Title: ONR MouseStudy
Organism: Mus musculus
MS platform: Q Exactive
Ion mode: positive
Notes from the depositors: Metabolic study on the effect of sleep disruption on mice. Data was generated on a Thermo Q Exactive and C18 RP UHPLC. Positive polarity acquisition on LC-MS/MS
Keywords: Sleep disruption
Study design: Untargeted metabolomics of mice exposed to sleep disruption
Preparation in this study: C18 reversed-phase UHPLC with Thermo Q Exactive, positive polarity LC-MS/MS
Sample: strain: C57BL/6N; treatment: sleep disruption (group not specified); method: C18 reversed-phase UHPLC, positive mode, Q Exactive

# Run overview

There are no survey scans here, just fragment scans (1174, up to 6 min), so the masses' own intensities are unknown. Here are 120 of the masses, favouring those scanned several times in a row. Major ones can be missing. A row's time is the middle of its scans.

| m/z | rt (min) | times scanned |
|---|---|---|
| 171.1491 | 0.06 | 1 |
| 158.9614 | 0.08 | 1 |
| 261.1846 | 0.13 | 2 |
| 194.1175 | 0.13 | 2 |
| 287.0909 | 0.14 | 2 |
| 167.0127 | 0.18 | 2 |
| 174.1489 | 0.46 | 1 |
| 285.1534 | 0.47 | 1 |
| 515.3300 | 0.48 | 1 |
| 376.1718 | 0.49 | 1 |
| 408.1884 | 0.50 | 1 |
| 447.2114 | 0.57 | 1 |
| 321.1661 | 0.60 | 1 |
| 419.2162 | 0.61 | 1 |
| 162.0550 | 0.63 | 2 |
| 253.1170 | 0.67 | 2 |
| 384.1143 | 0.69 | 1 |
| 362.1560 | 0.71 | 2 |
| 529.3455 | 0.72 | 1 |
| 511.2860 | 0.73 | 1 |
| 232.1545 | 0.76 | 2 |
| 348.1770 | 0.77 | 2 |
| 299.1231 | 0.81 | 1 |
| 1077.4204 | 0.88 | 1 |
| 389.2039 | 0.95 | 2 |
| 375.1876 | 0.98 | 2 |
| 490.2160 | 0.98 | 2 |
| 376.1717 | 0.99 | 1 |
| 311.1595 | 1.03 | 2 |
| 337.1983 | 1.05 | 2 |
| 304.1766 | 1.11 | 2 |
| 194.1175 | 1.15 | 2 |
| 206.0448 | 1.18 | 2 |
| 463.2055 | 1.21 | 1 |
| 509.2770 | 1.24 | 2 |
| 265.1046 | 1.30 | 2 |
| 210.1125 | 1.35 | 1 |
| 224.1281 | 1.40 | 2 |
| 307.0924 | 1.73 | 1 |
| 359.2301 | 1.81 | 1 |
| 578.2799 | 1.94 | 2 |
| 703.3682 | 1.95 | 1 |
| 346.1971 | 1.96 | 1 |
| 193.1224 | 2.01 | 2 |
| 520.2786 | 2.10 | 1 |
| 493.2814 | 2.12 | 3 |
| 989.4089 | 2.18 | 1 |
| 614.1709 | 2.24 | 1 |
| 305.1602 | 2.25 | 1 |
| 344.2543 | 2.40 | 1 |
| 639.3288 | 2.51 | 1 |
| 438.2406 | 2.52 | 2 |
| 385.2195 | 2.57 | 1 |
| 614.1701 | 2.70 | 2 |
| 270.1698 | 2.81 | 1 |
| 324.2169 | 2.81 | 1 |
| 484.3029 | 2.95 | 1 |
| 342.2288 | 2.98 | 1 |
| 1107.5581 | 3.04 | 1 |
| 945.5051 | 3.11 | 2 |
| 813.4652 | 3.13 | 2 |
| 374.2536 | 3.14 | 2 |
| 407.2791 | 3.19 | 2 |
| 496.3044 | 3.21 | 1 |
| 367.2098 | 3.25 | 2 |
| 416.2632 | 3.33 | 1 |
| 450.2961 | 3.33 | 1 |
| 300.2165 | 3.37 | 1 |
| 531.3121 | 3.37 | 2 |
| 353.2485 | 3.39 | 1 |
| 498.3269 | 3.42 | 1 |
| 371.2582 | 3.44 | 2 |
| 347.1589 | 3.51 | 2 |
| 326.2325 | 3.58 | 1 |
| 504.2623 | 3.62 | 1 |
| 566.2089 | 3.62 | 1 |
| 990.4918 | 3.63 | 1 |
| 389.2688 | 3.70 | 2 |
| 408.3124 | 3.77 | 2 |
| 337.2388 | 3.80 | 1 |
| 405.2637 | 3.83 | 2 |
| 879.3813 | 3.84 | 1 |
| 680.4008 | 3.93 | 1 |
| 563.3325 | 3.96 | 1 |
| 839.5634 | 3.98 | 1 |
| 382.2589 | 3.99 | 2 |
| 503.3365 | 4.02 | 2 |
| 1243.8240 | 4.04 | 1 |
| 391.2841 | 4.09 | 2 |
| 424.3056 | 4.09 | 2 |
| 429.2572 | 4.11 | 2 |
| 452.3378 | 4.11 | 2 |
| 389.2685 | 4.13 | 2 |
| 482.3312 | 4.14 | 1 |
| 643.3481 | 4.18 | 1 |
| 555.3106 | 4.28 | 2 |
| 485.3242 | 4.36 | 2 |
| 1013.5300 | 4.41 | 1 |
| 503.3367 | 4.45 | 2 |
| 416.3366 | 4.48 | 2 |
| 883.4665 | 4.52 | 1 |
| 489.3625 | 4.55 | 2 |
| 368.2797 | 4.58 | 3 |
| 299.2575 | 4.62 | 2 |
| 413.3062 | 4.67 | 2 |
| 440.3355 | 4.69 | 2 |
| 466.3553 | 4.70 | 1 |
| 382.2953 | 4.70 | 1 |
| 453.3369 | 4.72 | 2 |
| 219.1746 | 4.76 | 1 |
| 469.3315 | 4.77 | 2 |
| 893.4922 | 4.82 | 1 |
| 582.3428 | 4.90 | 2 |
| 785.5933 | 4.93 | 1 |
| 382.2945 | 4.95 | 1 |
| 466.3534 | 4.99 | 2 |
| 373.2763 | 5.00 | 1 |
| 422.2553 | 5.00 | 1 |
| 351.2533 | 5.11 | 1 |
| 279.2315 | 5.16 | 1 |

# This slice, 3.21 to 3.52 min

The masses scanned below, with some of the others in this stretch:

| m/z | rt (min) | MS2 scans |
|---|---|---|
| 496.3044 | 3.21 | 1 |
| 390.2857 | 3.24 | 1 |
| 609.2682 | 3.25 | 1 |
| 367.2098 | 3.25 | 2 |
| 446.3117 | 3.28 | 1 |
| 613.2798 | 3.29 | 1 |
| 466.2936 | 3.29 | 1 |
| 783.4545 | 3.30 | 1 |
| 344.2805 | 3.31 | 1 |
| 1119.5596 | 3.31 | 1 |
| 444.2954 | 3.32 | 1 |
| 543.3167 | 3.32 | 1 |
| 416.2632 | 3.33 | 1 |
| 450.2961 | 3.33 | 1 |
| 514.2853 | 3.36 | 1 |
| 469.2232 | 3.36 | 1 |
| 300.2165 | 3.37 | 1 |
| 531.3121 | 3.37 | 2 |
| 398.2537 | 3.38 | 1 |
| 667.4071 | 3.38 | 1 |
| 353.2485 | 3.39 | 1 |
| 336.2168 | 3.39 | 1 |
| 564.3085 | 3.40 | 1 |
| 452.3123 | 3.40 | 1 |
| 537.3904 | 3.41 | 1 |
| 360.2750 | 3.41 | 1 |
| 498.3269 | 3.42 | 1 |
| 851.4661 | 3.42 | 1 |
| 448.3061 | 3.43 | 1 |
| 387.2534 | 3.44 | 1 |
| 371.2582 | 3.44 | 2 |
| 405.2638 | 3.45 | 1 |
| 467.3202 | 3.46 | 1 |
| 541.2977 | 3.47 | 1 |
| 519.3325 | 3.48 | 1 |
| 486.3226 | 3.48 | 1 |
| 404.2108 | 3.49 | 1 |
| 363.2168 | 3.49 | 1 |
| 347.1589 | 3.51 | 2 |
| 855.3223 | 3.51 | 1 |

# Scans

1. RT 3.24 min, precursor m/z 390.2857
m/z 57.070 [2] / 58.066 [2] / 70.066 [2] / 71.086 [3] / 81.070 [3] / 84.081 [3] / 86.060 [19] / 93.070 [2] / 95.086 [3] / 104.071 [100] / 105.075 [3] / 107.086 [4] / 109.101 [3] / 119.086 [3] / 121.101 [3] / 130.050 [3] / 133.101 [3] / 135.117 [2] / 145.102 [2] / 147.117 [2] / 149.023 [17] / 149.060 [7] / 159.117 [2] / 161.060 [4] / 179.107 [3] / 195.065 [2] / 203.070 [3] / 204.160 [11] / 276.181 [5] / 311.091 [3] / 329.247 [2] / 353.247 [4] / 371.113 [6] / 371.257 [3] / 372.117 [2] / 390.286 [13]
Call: Fragments with one fitting formula: 104.071 C4H10NO2+, 86.060 C4H8NO+. Tentative formulas, best first: C20H40NO6+, score 0.43.

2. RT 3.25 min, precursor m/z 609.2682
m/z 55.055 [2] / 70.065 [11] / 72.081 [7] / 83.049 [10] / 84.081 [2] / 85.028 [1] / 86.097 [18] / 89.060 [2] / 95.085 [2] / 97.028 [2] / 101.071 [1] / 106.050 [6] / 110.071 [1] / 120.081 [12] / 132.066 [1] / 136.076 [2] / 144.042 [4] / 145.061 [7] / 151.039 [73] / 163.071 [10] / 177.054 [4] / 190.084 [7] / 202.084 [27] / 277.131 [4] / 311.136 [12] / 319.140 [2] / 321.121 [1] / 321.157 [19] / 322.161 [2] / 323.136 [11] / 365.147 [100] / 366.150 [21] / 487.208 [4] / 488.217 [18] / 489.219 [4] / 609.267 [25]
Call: Fragments with one fitting formula: 145.061 C5H9N2O3+, 120.081 C8H10N+, 106.050 C3H8NO3+, 86.097 C5H12N+, 72.081 C4H10N+, 70.065 C4H8N+. Often a marker: 86.097 (leucine or isoleucine immonium); isomers are possible.

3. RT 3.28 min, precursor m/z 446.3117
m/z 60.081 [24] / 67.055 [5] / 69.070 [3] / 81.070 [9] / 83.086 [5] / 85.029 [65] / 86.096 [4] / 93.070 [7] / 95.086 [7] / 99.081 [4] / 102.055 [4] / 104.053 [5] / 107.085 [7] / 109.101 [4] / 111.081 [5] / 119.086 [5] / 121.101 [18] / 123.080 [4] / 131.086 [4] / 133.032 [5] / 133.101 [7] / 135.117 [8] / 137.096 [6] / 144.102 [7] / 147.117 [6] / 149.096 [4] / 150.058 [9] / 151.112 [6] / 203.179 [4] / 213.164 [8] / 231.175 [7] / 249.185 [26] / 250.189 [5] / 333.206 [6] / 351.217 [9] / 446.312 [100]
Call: A weak lead: CAR 16:1;O3, C23H43NO7, [M+H]+.
Peak assignments: 446.312: precursor | 351.217: C20H31O5+ | 333.206: C20H29O4+ | 231.175: C16H23O+ | 213.164: C16H21+ | 203.179: C15H23+ | 151.112: C10H15O+ | 149.096: C10H13O+ | 147.117: C11H15+ | 144.102: C7H14NO2+ | 137.096: C9H13O+ | 135.117: C10H15+ | 133.101: C10H13+ | 131.086: C10H11+ | 123.080: C8H11O+ | 119.086: C9H11+ | 111.081: C7H11O+ | 109.101: C8H13+ | 107.085: C8H11+ | 102.055: C4H8NO2+ | 99.081: C6H11O+ | 95.086: C7H11+ | 93.070: C7H9+ | 86.096: C5H12N+ | 85.029: C4H5O2+ | 83.086: C6H11+ | 81.070: C6H9+ | 69.070: C5H9+ | 67.055: C5H7+ | 60.081: C3H10N+

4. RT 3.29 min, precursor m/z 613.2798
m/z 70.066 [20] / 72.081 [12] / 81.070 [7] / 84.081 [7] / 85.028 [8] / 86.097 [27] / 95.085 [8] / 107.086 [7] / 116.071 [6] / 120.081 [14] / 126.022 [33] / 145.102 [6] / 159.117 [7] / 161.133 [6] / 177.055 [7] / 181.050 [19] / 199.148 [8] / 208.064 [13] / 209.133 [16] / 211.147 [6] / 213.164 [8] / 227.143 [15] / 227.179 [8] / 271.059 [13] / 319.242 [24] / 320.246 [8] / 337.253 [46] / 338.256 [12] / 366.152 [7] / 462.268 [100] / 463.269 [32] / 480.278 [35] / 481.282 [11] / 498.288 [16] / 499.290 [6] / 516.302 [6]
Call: Tentative composition C26H49N2O10S2+.
Structure candidates for C26H45NO10S2 [M+NH4]+, most likely first: 3-Sulfocholyltaurine, CC(CCC(=O)NCCS(=O)(=O)O)C1CCC2C3C(O)CC4CC(OS(=O)(=O)O)CCC4(C)C3CC(O)C12C, p=0.12 | not listed, p=0.88
Peak assignments: 516.302: C26H46NO7S+ (H3NO3S lost) | 480.278: C22H42NO10+ (C4H7NS2 lost) | 462.268: C22H40NO9+ (C4H9NOS2 lost) | 227.179: C17H23+ | 227.143: C16H19O+ | 213.164: C16H21+ | 211.147: C16H19+ | 208.064: C7H14NO4S+ | 199.148: C15H19+ | 181.050: C9H9O4+ | 177.055: C10H9O3+ | 161.133: C12H17+ | 159.117: C12H15+ | 145.102: C11H13+ | 126.022: C2H8NO3S+ | 120.081: C8H10N+ | 116.071: C5H10NO2+ | 107.086: C8H11+ | 95.085: C7H11+ | 86.097: C5H12N+ | 85.028: C4H5O2+ | 84.081: C5H10N+ | 81.070: C6H9+ | 72.081: C4H10N+ | 70.066: C4H8N+

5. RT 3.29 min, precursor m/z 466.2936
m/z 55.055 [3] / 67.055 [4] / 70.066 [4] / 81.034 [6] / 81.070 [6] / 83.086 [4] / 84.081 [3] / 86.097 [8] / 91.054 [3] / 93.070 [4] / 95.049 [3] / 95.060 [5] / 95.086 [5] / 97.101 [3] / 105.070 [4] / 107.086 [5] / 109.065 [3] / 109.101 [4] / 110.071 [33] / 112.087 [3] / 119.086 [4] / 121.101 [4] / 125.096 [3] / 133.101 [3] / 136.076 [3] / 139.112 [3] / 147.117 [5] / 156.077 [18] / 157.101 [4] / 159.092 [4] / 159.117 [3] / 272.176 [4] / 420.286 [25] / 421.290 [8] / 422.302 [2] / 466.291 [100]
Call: Tentative composition C24H40N3O6+.
Peak assignments: 466.291: precursor | 422.302: C23H40N3O4+ (CO2 lost) | 420.286: C23H38N3O4+ (CH2O2 lost) | 272.176: C16H22N3O+ (C8H18O5 lost) | 159.117: C12H15+ | 159.092: C10H11N2+ | 157.101: C12H13+ | 156.077: C6H10N3O2+ | 147.117: C11H15+ | 139.112: C9H15O+ | 136.076: C8H10NO+ | 133.101: C10H13+ | 125.096: C8H13O+ | 119.086: C9H11+ | 112.087: C5H10N3+ | 110.071: C5H8N3+ | 109.101: C8H13+ | 109.065: C7H9O+ | 107.086: C8H11+ | 105.070: C8H9+ | 97.101: C7H13+ | 95.086: C7H11+ | 95.060: C5H7N2+ | 95.049: C6H7O+ | 93.070: C7H9+ | 91.054: C7H7+ | 86.097: C5H12N+ | 84.081: C5H10N+ | 83.086: C6H11+ | 81.070: C6H9+ | 81.034: C5H5O+ | 70.066: C4H8N+ | 67.055: C5H7+ | 55.055: C4H7+

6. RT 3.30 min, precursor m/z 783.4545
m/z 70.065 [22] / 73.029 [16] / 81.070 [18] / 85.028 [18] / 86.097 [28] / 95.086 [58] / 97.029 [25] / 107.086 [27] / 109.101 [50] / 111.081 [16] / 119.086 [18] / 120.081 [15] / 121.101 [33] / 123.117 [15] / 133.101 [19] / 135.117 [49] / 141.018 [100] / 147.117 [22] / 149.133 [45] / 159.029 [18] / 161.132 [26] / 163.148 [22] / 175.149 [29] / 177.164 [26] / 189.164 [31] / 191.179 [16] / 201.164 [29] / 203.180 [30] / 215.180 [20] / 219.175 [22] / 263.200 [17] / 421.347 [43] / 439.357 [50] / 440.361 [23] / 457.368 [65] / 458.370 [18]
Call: Fragments with one fitting formula: 163.148 C12H19+, 161.132 C12H17+, 149.133 C11H17+, 147.117 C11H15+, 135.117 C10H15+, 133.101 C10H13+, 123.117 C9H15+, 120.081 C8H10N+, 119.086 C9H11+, 109.101 C8H13+, 107.086 C8H11+, 95.086 C7H11+, 86.097 C5H12N+, 85.028 C4H5O2+, 81.070 C6H9+, 73.029 C3H5O2+, 70.065 C4H8N+. Often a marker: 86.097 (leucine or isoleucine immonium), 70.065 (proline immonium); isomers are possible.

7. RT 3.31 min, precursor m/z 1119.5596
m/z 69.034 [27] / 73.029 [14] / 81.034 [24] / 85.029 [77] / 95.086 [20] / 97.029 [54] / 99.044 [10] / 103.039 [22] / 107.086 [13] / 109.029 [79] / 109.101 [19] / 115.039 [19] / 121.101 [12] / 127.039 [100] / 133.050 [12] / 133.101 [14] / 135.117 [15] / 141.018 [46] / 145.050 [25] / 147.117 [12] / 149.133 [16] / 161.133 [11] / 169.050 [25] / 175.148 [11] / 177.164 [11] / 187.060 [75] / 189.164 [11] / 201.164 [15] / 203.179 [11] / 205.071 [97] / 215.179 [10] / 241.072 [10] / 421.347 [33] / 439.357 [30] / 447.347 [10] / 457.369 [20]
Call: Fragments with one fitting formula: 161.133 C12H17+, 149.133 C11H17+, 147.117 C11H15+, 135.117 C10H15+, 133.101 C10H13+, 115.039 C5H7O3+, 109.101 C8H13+, 107.086 C8H11+, 103.039 C4H7O3+, 99.044 C5H7O2+, 95.086 C7H11+, 85.029 C4H5O2+, 81.034 C5H5O+, 73.029 C3H5O2+, 69.034 C4H5O+.

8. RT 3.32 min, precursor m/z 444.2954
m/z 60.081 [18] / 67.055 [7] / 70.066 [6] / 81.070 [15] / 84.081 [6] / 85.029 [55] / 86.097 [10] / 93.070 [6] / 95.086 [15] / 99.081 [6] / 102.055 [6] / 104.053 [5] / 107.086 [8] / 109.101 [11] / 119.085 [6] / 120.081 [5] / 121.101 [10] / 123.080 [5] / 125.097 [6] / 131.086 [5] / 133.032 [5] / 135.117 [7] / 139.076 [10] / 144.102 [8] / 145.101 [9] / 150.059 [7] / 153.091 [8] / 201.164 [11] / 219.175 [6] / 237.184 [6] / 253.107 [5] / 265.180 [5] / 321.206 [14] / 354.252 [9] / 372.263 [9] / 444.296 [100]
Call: Ion C23H42NO7+, likely [M+H]+ of C23H41NO7; structure open.
Peak assignments: 444.296: precursor | 265.180: C16H25O3+ (C7H17NO4 lost) | 237.184: C15H25O2+ | 219.175: C15H23O+ | 201.164: C15H21+ | 153.091: C9H13O2+ | 145.101: C11H13+ | 144.102: C7H14NO2+ | 139.076: C8H11O2+ | 135.117: C10H15+ | 131.086: C10H11+ | 125.097: C8H13O+ | 123.080: C8H11O+ | 120.081: C8H10N+ | 119.085: C9H11+ | 109.101: C8H13+ | 107.086: C8H11+ | 102.055: C4H8NO2+ | 99.081: C6H11O+ | 95.086: C7H11+ | 93.070: C7H9+ | 86.097: C5H12N+ | 85.029: C4H5O2+ | 84.081: C5H10N+ | 81.070: C6H9+ | 70.066: C4H8N+ | 67.055: C5H7+ | 60.081: C3H10N+

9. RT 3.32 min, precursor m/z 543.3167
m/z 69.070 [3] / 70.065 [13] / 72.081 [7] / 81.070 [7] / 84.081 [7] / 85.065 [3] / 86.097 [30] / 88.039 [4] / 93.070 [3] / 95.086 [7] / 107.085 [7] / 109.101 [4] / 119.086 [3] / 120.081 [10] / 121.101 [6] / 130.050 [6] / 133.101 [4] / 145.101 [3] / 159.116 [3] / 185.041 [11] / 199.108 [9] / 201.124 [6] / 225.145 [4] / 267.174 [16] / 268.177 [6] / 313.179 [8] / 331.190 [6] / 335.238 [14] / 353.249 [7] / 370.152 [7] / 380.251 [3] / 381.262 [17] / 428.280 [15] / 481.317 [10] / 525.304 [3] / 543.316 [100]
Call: Tentative composition C29H43N4O6+. This ion alone may not settle the call.
Peak assignments: 543.316: precursor | 481.317: C28H41N4O3+ (CH2O3 lost) | 428.280: C26H38NO4+ (C3H5N3O2 lost) | 370.152: C20H22N2O5+• | 353.249: C24H33O2+ (C5H10N4O4 lost) | 335.238: C24H31O+ | 331.190: C20H27O4+ | 313.179: C20H25O3+ | 267.174: C19H23O+ | 225.145: C8H21N2O5+ | 201.124: C9H17N2O3+ | 199.108: C9H15N2O3+ | 159.116: C12H15+ | 145.101: C11H13+ | 133.101: C10H13+ | 130.050: C5H8NO3+ | 120.081: C8H10N+ | 119.086: C9H11+ | 109.101: C8H13+ | 107.085: C8H11+ | 95.086: C7H11+ | 93.070: C7H9+ | 88.039: C3H6NO2+ | 86.097: C5H12N+ | 85.065: C5H9O+ | 84.081: C5H10N+ | 81.070: C6H9+ | 72.081: C4H10N+ | 70.065: C4H8N+ | 69.070: C5H9+

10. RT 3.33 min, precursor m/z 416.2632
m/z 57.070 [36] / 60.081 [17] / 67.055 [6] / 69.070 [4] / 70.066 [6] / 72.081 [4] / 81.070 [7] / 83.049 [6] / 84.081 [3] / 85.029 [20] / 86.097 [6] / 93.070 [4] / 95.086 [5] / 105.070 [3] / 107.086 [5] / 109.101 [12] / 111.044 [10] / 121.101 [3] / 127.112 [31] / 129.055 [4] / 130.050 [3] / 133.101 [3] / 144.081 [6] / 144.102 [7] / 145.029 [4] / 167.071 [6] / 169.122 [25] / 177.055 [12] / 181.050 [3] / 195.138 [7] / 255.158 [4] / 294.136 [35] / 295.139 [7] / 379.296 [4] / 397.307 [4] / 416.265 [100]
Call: Tentative composition C21H38NO7+. This ion alone may not settle the call.
Peak assignments: 416.265: precursor | 255.158: C14H23O4+ (C7H15NO3 lost) | 195.138: C12H19O2+ | 181.050: C9H9O4+ | 177.055: C10H9O3+ | 169.122: C10H17O2+ | 167.071: C9H11O3+ | 145.029: C9H5O2+ | 144.102: C7H14NO2+ | 144.081: C10H10N+ | 133.101: C10H13+ | 130.050: C5H8NO3+ | 129.055: C6H9O3+ | 127.112: C8H15O+ | 111.044: C6H7O2+ | 109.101: C8H13+ | 107.086: C8H11+ | 105.070: C8H9+ | 95.086: C7H11+ | 93.070: C7H9+ | 86.097: C5H12N+ | 85.029: C4H5O2+ | 84.081: C5H10N+ | 83.049: C5H7O+ | 81.070: C6H9+ | 72.081: C4H10N+ | 70.066: C4H8N+ | 69.070: C5H9+ | 67.055: C5H7+ | 60.081: C3H10N+ | 57.070: C4H9+

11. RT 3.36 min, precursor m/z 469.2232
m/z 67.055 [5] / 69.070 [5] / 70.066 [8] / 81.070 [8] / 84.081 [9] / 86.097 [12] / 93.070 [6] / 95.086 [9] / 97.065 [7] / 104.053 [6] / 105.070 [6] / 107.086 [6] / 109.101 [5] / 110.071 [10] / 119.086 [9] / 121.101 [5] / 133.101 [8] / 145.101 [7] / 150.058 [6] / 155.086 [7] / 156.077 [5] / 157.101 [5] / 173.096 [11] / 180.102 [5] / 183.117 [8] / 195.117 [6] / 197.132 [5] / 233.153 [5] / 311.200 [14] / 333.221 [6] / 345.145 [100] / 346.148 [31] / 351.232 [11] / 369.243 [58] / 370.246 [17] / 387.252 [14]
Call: Fragments with one fitting formula: 157.101 C12H13+, 155.086 C12H11+, 145.101 C11H13+, 133.101 C10H13+, 119.086 C9H11+, 109.101 C8H13+, 107.086 C8H11+, 105.070 C8H9+, 95.086 C7H11+, 93.070 C7H9+, 86.097 C5H12N+, 84.081 C5H10N+, 81.070 C6H9+, 70.066 C4H8N+, 69.070 C5H9+, 67.055 C5H7+.

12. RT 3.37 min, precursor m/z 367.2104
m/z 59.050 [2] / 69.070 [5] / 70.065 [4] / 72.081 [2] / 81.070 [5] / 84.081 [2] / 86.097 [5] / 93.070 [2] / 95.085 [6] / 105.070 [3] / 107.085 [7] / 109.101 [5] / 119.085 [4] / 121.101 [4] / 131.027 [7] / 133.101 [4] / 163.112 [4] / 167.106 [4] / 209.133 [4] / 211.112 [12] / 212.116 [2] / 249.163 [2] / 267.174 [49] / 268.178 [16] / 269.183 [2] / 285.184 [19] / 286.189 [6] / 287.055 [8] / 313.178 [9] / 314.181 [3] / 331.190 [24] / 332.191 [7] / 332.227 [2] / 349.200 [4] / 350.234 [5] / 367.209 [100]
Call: Ion C20H31O6+, likely [M+H]+ of C20H30O6; structure open. A better scan would help confirm this.
Peak assignments: 367.209: precursor | 349.200: C20H29O5+ (H2O lost) | 331.190: C20H27O4+ (2 H2O lost) | 313.178: C20H25O3+ (3 H2O lost) | 285.184: C19H25O2+ | 267.174: C19H23O+ | 249.163: C19H21+ | 167.106: C10H15O2+ | 163.112: C11H15O+ | 133.101: C10H13+ | 119.085: C9H11+ | 109.101: C8H13+ | 107.085: C8H11+ | 105.070: C8H9+ | 95.085: C7H11+ | 81.070: C6H9+ | 69.070: C5H9+

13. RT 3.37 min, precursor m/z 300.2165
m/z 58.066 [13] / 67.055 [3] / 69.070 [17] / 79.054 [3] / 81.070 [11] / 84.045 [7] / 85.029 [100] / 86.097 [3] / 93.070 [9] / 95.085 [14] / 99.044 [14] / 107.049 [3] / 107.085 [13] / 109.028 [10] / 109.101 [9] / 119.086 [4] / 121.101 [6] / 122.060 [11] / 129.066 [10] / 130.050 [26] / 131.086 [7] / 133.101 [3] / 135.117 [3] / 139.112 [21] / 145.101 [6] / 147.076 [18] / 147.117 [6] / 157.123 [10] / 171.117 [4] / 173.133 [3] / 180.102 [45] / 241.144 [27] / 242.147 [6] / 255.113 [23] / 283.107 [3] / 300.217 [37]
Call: A weak lead: CAR 9:1, C16H29NO4, [M+H]+.
Peak assignments: 300.217: precursor | 241.144: C13H21O4+ (C3H9N lost) | 157.123: C9H17O2+ (C7H13NO2 lost) | 147.117: C11H15+ | 145.101: C11H13+ | 139.112: C9H15O+ (C7H15NO3 lost) | 131.086: C10H11+ | 130.050: C5H8NO3+ (C11H22O lost) | 122.060: C7H8NO+ | 109.101: C8H13+ (C8H17NO4 lost) | 109.028: C6H5O2+ | 107.085: C8H11+ (C8H19NO4 lost) | 99.044: C5H7O2+ | 95.085: C7H11+ | 93.070: C7H9+ | 85.029: C4H5O2+ | 84.045: C4H6NO+ | 81.070: C6H9+ | 69.070: C5H9+ | 58.066: C3H8N+

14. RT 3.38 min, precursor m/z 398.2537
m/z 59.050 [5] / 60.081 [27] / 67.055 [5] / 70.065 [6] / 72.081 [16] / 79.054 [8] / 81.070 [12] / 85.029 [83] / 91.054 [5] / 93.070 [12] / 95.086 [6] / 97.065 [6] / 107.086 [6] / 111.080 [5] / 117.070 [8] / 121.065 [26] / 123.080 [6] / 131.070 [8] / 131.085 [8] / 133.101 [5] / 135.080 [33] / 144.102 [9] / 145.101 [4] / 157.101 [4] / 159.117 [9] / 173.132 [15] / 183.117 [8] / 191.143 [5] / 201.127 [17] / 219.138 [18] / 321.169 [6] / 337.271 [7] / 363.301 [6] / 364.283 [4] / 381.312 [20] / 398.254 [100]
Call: [M+H]+ of CAR 14:3;O2, C21H35NO6 (rule-based lipid annotation). Only the carbons, unsaturation and extra oxygens of the chain are known.
Peak assignments: 398.254: precursor | 321.169: C18H25O5+ | 219.138: C14H19O2+ (C7H17NO4 lost) | 201.127: C14H17O+ | 191.143: C13H19O+ | 183.117: C14H15+ | 173.132: C13H17+ | 159.117: C12H15+ | 157.101: C12H13+ | 145.101: C11H13+ | 144.102: C7H14NO2+ | 135.080: C9H11O+ | 133.101: C10H13+ | 131.085: C10H11+ | 131.070: C6H11O3+ | 123.080: C8H11O+ | 121.065: C8H9O+ | 117.070: C9H9+ | 111.080: C7H11O+ | 107.086: C8H11+ | 97.065: C6H9O+ | 95.086: C7H11+ | 93.070: C7H9+ | 91.054: C7H7+ | 85.029: C4H5O2+ | 81.070: C6H9+ | 79.054: C6H7+ | 72.081: C4H10N+ | 70.065: C4H8N+ | 67.055: C5H7+ | 60.081: C3H10N+ | 59.050: C3H7O+

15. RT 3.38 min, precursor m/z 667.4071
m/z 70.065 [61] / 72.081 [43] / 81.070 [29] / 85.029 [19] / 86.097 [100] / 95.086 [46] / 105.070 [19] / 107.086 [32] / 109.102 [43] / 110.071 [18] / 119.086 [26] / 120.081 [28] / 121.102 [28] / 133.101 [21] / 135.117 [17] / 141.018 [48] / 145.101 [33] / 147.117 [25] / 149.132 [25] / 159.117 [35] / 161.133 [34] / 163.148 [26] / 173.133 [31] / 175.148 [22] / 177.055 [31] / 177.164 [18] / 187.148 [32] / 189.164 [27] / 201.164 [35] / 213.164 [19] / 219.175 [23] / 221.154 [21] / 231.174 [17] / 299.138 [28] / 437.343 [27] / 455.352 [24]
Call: Fragments with one fitting formula: 173.133 C13H17+, 163.148 C12H19+, 161.133 C12H17+, 159.117 C12H15+, 149.132 C11H17+, 147.117 C11H15+, 145.101 C11H13+, 135.117 C10H15+, 133.101 C10H13+, 120.081 C8H10N+, 119.086 C9H11+, 109.102 C8H13+, 107.086 C8H11+, 105.070 C8H9+, 95.086 C7H11+, 86.097 C5H12N+, 85.029 C4H5O2+, 81.070 C6H9+, 72.081 C4H10N+, 70.065 C4H8N+. Often a marker: 120.081 (phenylalanine immonium), 86.097 (leucine or isoleucine immonium), 70.065 (proline immonium); isomers are possible.

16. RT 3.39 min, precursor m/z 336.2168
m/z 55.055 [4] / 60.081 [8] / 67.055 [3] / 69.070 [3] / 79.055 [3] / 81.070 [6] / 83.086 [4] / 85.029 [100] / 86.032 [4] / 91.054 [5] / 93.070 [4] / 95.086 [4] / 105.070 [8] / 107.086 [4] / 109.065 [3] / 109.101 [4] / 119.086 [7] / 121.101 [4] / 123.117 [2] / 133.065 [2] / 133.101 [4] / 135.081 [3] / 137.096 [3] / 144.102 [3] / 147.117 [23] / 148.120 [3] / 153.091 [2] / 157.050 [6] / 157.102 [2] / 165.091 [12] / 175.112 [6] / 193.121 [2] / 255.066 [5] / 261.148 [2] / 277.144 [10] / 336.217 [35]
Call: The ion is C19H30NO4+. Likely class: Fatty Acyls.
Peak assignments: 336.217: precursor | 277.144: C16H21O4+ (C3H9N lost) | 175.112: C12H15O+ (C7H15NO3 lost) | 165.091: C10H13O2+ (C9H17NO2 lost) | 157.050: C7H9O4+ (C12H21N lost) | 147.117: C11H15+ (C8H15NO4 lost) | 119.086: C9H11+ | 105.070: C8H9+ | 91.054: C7H7+ | 85.029: C4H5O2+ | 81.070: C6H9+ | 60.081: C3H10N+

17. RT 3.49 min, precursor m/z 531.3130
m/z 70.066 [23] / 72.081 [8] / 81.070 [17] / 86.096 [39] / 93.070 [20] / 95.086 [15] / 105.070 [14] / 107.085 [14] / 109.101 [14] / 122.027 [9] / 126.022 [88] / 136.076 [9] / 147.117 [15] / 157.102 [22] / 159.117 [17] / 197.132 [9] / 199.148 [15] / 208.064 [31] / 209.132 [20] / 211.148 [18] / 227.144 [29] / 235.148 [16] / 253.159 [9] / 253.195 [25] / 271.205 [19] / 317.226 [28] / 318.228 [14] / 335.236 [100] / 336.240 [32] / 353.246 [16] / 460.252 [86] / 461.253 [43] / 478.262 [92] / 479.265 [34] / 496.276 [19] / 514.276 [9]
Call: Tentatively 7-oxo-taurodeoxycholate, CC(CCC(=O)NCCS(=O)(=O)O)C1CCC2C3C(=O)CC4CC(O)CCC4(C)C3CC(O)C12C or a related isomer (C26H43NO7S, [M+NH4]+). Likely class: Steroids and steroid derivatives.
Structure candidates for C26H43NO7S [M+NH4]+, most likely first: 7-oxo-taurodeoxycholate, CC(CCC(=O)NCCS(=O)(=O)O)C1CCC2C3C(=O)CC4CC(O)CCC4(C)C3CC(O)C12C, p=0.39 | not listed, p=0.61
Peak assignments: 496.276: C26H42NO6S+ (H2O + NH3 lost) | 478.262: C26H40NO5S+ (2 H2O + NH3 lost) | 460.252: C26H38NO4S+ | 318.228: C16H32NO5+ | 271.205: C19H27O+ | 253.195: C19H25+ | 227.144: C16H19O+ | 211.148: C16H19+ | 208.064: C7H14NO4S+ | 199.148: C15H19+ | 197.132: C15H17+ | 159.117: C12H15+ | 157.102: C12H13+ | 147.117: C11H15+ | 136.076: C8H10NO+ | 126.022: C2H8NO3S+ | 122.027: C3H8NO2S+ | 109.101: C8H13+ | 107.085: C8H11+ | 105.070: C8H9+ | 95.086: C7H11+ | 93.070: C7H9+ | 86.096: C5H12N+ | 81.070: C6H9+ | 72.081: C4H10N+ | 70.066: C4H8N+

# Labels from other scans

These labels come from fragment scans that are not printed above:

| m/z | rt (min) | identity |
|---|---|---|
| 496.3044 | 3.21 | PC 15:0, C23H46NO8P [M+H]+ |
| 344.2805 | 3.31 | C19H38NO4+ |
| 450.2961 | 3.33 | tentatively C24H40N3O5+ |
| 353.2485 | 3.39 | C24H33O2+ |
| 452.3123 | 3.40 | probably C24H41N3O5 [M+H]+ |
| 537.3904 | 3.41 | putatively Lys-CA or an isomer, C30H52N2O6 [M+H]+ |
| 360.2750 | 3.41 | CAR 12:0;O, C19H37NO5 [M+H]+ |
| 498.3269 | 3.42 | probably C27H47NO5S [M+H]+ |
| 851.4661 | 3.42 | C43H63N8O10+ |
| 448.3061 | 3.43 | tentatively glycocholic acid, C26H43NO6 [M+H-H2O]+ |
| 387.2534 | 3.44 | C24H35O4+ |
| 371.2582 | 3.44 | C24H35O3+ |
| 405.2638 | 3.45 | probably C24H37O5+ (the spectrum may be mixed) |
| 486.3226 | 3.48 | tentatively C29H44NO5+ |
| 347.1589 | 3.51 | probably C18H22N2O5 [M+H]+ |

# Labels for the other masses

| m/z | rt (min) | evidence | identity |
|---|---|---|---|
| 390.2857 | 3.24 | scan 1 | unknown |
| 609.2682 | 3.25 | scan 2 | unknown |
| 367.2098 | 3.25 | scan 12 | probably C20H30O6 [M+H]+ |
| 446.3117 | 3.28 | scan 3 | tentatively CAR 16:1;O3, C23H43NO7 [M+H]+ |
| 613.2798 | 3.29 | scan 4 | tentatively C26H49N2O10S2+ |
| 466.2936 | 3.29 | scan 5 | tentatively C24H40N3O6+ |
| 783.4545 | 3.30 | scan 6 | unknown |
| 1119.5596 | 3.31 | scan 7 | unknown |
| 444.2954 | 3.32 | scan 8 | probably C23H41NO7 [M+H]+ |
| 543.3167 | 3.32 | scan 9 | tentatively C29H43N4O6+ |
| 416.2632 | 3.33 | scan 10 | tentatively C21H38NO7+ |
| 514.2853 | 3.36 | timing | probably [M+H]+ of the molecule that gives 531.3121 (tentatively 7-oxo-taurodeoxycholate or an isomer) |
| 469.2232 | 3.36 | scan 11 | unknown |
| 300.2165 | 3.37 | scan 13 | tentatively CAR 9:1, C16H29NO4 [M+H]+ |
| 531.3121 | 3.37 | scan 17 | tentatively 7-oxo-taurodeoxycholate or an isomer, C26H43NO7S [M+NH4]+ |
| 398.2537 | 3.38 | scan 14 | CAR 14:3;O2, C21H35NO6 [M+H]+ |
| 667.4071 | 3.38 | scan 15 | unknown |
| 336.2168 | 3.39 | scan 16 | C19H30NO4+ |
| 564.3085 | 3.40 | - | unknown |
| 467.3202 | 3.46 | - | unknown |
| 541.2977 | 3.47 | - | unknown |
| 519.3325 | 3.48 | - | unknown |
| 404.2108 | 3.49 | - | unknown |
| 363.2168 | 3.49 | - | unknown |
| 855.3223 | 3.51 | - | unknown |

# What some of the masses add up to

- At 3.37 min, 2 masses probably come from one molecule, tentatively 7-oxo-taurodeoxycholate or an isomer (C26H43NO7S): 531.3121 [M+NH4]+ and 514.2853 [M+H]+.